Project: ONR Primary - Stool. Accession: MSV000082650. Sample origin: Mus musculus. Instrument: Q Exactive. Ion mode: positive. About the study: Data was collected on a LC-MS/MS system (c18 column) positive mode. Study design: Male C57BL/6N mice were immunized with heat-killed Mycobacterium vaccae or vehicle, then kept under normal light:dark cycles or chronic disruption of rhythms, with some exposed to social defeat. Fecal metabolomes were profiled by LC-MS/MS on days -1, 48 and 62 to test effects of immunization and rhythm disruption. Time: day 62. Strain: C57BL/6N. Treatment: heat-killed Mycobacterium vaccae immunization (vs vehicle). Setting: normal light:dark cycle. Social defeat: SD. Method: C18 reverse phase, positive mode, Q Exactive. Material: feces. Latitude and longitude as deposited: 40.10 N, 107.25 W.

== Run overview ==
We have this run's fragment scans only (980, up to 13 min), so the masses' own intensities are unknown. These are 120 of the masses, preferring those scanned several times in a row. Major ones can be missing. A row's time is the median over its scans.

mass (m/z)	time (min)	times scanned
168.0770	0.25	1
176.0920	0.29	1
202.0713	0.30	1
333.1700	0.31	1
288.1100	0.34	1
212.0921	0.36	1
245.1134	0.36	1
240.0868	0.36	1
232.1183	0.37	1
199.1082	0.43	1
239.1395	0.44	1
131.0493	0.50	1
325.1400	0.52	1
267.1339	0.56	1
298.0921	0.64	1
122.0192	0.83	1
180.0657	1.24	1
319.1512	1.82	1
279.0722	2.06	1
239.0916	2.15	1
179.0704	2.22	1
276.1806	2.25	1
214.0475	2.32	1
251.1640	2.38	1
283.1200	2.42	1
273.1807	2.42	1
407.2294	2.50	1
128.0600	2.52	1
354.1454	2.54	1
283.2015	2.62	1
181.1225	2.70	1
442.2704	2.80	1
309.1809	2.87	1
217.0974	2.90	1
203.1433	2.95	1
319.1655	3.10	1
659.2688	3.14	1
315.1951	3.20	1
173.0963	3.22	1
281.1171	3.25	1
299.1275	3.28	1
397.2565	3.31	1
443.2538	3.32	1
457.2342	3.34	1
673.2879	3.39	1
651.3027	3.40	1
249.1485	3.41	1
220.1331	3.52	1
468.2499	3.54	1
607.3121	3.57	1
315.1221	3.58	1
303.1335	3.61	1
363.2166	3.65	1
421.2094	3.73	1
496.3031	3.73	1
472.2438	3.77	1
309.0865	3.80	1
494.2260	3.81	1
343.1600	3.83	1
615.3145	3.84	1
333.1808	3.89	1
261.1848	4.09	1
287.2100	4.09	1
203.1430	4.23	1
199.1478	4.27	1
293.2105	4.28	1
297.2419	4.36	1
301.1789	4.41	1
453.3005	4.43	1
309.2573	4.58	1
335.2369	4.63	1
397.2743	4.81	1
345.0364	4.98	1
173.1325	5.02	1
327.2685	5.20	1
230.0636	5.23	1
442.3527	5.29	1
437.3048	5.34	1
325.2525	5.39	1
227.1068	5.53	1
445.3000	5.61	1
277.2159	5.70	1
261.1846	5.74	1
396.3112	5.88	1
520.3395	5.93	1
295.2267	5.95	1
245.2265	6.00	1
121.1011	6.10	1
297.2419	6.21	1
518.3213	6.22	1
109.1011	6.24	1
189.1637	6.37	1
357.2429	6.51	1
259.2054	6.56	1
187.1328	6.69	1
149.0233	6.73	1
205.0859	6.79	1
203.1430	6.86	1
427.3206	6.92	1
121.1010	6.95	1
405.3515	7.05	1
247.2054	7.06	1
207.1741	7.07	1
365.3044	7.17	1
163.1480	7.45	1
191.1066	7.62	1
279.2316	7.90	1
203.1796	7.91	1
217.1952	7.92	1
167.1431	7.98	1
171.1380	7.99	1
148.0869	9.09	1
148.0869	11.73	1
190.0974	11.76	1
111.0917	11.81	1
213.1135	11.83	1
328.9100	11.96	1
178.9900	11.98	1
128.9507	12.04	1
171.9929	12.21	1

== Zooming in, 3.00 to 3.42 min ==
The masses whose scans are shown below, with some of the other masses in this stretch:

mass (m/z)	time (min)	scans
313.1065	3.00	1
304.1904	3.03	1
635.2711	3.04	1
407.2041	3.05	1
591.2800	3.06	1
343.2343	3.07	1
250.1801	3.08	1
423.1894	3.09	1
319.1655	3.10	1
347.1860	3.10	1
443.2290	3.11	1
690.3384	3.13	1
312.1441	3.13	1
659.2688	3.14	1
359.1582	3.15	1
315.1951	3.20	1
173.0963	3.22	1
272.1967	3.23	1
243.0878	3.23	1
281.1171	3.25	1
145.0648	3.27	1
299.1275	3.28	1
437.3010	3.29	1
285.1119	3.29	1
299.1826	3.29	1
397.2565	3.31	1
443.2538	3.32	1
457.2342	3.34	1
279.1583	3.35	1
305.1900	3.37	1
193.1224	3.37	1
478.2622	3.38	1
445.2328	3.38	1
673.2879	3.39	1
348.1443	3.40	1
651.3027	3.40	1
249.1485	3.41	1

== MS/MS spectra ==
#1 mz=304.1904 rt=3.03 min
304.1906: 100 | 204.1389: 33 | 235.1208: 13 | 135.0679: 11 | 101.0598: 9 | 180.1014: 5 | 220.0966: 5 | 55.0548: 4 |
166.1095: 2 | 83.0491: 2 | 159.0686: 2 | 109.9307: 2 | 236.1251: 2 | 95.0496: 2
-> Composition C18H26NO3+; not identified further. Confidence 0.93.
Peaks:
- 304.1906 C18H26NO3+ (precursor)
- 235.1208 C13H17NO3+•
- 220.0966 C12H14NO3+ (C6H12 lost)
- 204.1389 C13H18NO+ (C5H8O2 lost)
- 180.1014 C10H14NO2+ (C8H12O lost)
- 135.0679 C8H9NO+•
- 101.0598 C5H9O2+
- 95.0496 C6H7O+
- 83.0491 C5H7O+
- 55.0548 C4H7+

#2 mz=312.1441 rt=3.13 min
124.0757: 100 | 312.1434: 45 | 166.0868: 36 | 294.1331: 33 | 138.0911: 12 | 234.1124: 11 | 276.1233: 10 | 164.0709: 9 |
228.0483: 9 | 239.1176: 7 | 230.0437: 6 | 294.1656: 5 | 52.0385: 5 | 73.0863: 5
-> Ion C15H22NO6+, likely [M+H]+ of C15H21NO6; structure open. Confidence 0.74.
Peaks:
- 312.1434 C15H22NO6+ (precursor)
- 294.1331 C15H20NO5+ (H2O lost)
- 276.1233 C15H18NO4+ (2 H2O lost)
- 234.1124 C13H16NO3+ (C2H6O3 lost)
- 166.0868 C9H12NO2+ (C6H10O4 lost)
- 164.0709 C9H10NO2+ (C6H12O4 lost)
- 138.0911 C8H12NO+ (C7H10O5 lost)
- 124.0757 C7H10NO+ (C8H12O5 lost)

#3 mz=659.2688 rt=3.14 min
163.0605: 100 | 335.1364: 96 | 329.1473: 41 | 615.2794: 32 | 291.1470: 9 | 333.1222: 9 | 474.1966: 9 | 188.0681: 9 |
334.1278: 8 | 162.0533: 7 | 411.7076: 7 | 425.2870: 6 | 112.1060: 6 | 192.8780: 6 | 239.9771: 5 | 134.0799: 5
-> Tentative composition C33H40N4NaO9+. Confidence 0.74. Likely class: Tetrapyrroles and derivatives.
Peaks:
- 615.2794 C32H40N4NaO7+ (CO2 lost)
- 291.1470 C17H20N2NaO+
- 188.0681 C9H11NNaO2+
- 163.0605 C6H11O5+
- 162.0533 C7H9NNaO2+

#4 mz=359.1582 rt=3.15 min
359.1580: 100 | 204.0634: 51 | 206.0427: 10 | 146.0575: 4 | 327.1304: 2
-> Tentative composition C17H24N2NaO5+. Confidence 0.62.
Peaks:
- 359.1580 C17H24N2NaO5+ (precursor)
- 327.1304 C16H20N2NaO4+ (CH4O lost)
- 206.0427 C8H9NNaO4+ (C9H15NO lost)
- 204.0634 C9H11NNaO3+ (C8H13NO2 lost)
- 146.0575 C7H9NNaO+

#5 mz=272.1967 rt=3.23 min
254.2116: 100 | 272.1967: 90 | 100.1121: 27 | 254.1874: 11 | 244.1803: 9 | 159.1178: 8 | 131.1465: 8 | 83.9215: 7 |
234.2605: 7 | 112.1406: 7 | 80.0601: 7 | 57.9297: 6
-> Tentative composition C13H26N3O3+. A better scan would help confirm this.

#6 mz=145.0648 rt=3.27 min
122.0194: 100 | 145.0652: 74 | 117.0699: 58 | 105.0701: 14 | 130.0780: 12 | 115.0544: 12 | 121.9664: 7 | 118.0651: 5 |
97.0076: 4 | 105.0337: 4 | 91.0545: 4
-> Composition C10H9O+; not identified further.

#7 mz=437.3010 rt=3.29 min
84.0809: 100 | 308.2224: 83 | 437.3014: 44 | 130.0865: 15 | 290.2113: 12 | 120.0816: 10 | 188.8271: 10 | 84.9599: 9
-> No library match. Tentative formulas, best first: C24H41N2O5+ 0.85. If right, neutral C24H40N2O5, [M+H]+. Under C24H41N2O5+: assigned product ions: 308.2224 C18H30NO3+, 290.2113 C18H28NO2+, 130.0865 C6H12NO2+, 120.0816 C8H10N+, 84.0809 C5H10N+.

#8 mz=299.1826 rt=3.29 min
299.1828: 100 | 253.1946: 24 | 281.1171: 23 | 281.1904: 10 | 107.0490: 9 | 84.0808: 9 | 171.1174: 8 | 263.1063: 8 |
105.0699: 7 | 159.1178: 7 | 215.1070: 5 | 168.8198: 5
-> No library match. Formula: undetermined. By mass alone: 171.1174 C13H15+, 159.1178 C12H15+, 105.0699 C8H9+, 84.0808 C5H10N+. Possible markers: 84.0808 (lysine or pipecolate immonium).

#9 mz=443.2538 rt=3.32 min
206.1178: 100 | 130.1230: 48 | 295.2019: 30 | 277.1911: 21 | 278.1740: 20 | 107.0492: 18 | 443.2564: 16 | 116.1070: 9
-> Ion C25H35N2O5+, likely [M+H]+ of C25H34N2O5; structure open. Confidence 0.81.
Peaks:
- 443.2564 C25H35N2O5+ (precursor)
- 295.2019 C16H27N2O3+ (C9H8O2 lost)
- 278.1740 C16H24NO3+ (C9H11NO2 lost)
- 277.1911 C16H25N2O2+ (C9H10O3 lost)
- 206.1178 C12H16NO2+
- 130.1230 C7H16NO+
- 116.1070 C6H14NO+
- 107.0492 C7H7O+
Possible structures for C25H34N2O5 [M+H]+ (probability):
- O=C(CCc1ccc(O)cc1)NCCCN(CCCCO)C(=O)CCc1ccc(O)cc1 (in silico): 18%
- other: 82%

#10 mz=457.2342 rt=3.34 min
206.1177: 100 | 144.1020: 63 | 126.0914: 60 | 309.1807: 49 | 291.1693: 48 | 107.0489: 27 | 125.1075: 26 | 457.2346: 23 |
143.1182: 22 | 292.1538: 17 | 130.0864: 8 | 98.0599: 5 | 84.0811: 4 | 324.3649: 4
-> Tentative composition C25H33N2O6+. Confidence 0.50.
Peaks:
- 457.2346 C25H33N2O6+ (precursor)
- 309.1807 C16H25N2O4+ (C9H8O2 lost)
- 292.1538 C16H22NO4+ (C9H11NO2 lost)
- 291.1693 C16H23N2O3+ (C9H10O3 lost)
- 206.1177 C12H16NO2+
- 144.1020 C7H14NO2+
- 143.1182 C7H15N2O+
- 130.0864 C6H12NO2+
- 126.0914 C7H12NO+
- 125.1075 C7H13N2+
- 107.0489 C7H7O+
- 98.0599 C5H8NO+
- 84.0811 C5H10N+
Possible structures for C25H32N2O6 [M+H]+ (probability):
- O=C(O)CCCN(CCCNC(=O)CCc1ccc(O)cc1)C(=O)CCc1ccc(O)cc1 (in silico): 12%
- other: 88%

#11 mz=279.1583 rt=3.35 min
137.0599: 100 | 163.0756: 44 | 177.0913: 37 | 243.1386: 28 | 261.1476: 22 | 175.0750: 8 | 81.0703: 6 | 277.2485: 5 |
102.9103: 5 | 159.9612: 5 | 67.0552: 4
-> Tentative composition C16H23O4+. Confidence 0.76.
Peaks:
- 261.1476 C16H21O3+ (H2O lost)
- 243.1386 C16H19O2+ (2 H2O lost)
- 177.0913 C11H13O2+ (C5H10O2 lost)
- 175.0750 C11H11O2+ (C5H12O2 lost)
- 163.0756 C10H11O2+ (C6H12O2 lost)
- 137.0599 C8H9O2+ (C8H14O2 lost)
- 81.0703 C6H9+ (C10H14O4 lost)
- 67.0552 C5H7+

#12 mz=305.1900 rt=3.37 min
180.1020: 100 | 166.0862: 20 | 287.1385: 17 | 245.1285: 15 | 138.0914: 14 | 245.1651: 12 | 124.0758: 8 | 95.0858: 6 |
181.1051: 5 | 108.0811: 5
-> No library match. Formula: undetermined. By mass alone: 95.0858 C7H11+.

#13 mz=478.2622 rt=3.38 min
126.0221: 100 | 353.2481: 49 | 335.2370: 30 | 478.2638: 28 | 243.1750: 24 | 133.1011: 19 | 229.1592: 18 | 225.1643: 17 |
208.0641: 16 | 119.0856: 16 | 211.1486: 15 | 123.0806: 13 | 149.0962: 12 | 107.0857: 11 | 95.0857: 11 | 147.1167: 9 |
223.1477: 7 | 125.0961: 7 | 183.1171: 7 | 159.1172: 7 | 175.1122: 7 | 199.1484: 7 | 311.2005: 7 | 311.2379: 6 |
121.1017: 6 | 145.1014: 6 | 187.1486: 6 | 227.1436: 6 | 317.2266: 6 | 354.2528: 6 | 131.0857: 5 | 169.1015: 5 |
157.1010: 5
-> Ion C26H40NO5S+, likely [M+H-2H2O]+ of C26H43NO7S; structure open. Confidence 0.74.
Peaks:
- 478.2638 C26H40NO5S+ (precursor)
- 353.2481 C24H33O2+ (C2H7NO3S lost)
- 335.2370 C24H31O+
- 317.2266 C24H29+
- 311.2379 C22H31O+ (C4H9NO4S lost)
- 311.2005 C21H27O2+ (C5H13NO3S lost)
- 243.1750 C17H23O+
- 229.1592 C16H21O+
- 227.1436 C16H19O+
- 225.1643 C17H21+
- 223.1477 C17H19+
- 211.1486 C16H19+
- 208.0641 C7H14NO4S+
- 199.1484 C15H19+
- 187.1486 C14H19+
- 183.1171 C14H15+
- 175.1122 C12H15O+
- 169.1015 C13H13+
- 159.1172 C12H15+
- 157.1010 C12H13+
- 149.0962 C10H13O+
- 147.1167 C11H15+
- 145.1014 C11H13+
- 133.1011 C10H13+
- 131.0857 C10H11+
- 126.0221 C2H8NO3S+
- 125.0961 C8H13O+
- 123.0806 C8H11O+
- 121.1017 C9H13+
- 119.0856 C9H11+
- 107.0857 C8H11+
- 95.0857 C7H11+
Possible structures (probability):
- CC(CCC(=O)NCCS(=O)(=O)O)C1CCC2C3C=CC4CC(=O)CCC4(C)C3CC(O)C12C as [M+H-H2O]+ (in silico): 7%
- CC(CCC(=O)NCCS(=O)(=O)O)C1CCC2=C3CCC4CC(=O)CCC4(C)C3C=CC21C as [M+H]+ (in silico): 4%
- other: 89%

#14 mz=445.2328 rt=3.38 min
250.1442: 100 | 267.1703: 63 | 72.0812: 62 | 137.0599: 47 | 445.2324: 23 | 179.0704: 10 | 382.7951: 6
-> Tentatively JBIR-94, COc1cc(CCC(=O)NCCCCNC(=O)CCc2ccc(O)c(OC)c2)ccc1O (C24H32N2O6, [M+H]+). Confidence 0.70.
Peaks:
- 445.2324 C24H33N2O6+ (precursor)
- 267.1703 C14H23N2O3+ (C10H10O3 lost)
- 250.1442 C14H20NO3+ (C10H13NO3 lost)
- 179.0704 C10H11O3+
- 137.0599 C8H9O2+
- 72.0812 C4H10N+
Possible structures for C24H32N2O6 [M+H]+ (probability):
- JBIR-94, COc1cc(CCC(=O)NCCCCNC(=O)CCc2ccc(O)c(OC)c2)ccc1O: 70%
- other: 30%

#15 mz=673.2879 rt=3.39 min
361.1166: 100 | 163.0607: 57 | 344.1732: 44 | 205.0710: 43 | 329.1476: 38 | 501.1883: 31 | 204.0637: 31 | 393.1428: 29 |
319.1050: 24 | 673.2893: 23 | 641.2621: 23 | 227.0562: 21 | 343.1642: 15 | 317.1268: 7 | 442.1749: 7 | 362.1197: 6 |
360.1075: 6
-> Ion C34H42N4NaO9+, likely [M+Na]+ of C34H42N4O9; structure open. This ion alone may not settle the call. Confidence 0.75.
Peaks:
- 673.2893 C34H42N4NaO9+ (precursor)
- 641.2621 C33H38N4NaO8+ (CH4O lost)
- 361.1166 C19H18N2NaO4+
- 344.1732 C20H23N3NaO+
- 317.1268 C18H18N2NaO2+
- 205.0710 C8H13O6+
- 204.0637 C9H11NNaO3+

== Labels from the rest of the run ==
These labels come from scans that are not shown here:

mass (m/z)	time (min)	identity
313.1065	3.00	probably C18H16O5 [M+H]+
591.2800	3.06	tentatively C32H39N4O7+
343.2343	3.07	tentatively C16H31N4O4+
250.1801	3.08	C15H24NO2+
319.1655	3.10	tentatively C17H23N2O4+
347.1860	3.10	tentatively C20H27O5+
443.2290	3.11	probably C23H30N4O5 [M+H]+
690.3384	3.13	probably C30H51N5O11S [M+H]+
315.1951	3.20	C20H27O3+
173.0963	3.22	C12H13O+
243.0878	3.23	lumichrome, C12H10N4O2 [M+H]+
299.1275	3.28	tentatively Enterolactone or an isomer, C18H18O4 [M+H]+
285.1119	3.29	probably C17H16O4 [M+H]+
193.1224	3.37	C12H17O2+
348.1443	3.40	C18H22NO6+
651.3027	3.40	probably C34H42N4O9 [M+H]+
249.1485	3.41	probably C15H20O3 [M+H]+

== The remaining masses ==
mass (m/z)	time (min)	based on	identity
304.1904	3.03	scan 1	C18H26NO3+
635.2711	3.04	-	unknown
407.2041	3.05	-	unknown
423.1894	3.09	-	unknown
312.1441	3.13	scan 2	probably C15H21NO6 [M+H]+
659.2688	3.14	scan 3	tentatively C33H40N4NaO9+
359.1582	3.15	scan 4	tentatively C17H24N2NaO5+
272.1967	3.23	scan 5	tentatively C13H26N3O3+
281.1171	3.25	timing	probably [M+H-H2O]+ of the molecule that gives 299.1275 (tentatively Enterolactone or an isomer)
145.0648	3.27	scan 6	probably C10H9O+
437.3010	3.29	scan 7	unknown
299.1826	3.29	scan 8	unknown
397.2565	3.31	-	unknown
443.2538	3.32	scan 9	probably C25H34N2O5 [M+H]+
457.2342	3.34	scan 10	tentatively C25H33N2O6+
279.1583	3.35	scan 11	tentatively C16H23O4+
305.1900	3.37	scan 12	unknown
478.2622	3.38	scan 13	probably C26H43NO7S [M+H-2H2O]+
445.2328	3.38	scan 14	tentatively JBIR-94, C24H32N2O6 [M+H]+
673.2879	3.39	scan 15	probably C34H42N4O9 [M+Na]+

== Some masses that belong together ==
- At 3.28 min, 2 masses probably come from one molecule, tentatively Enterolactone or an isomer (C18H18O4): 299.1275 [M+H]+ and 281.1171 [M+H-H2O]+.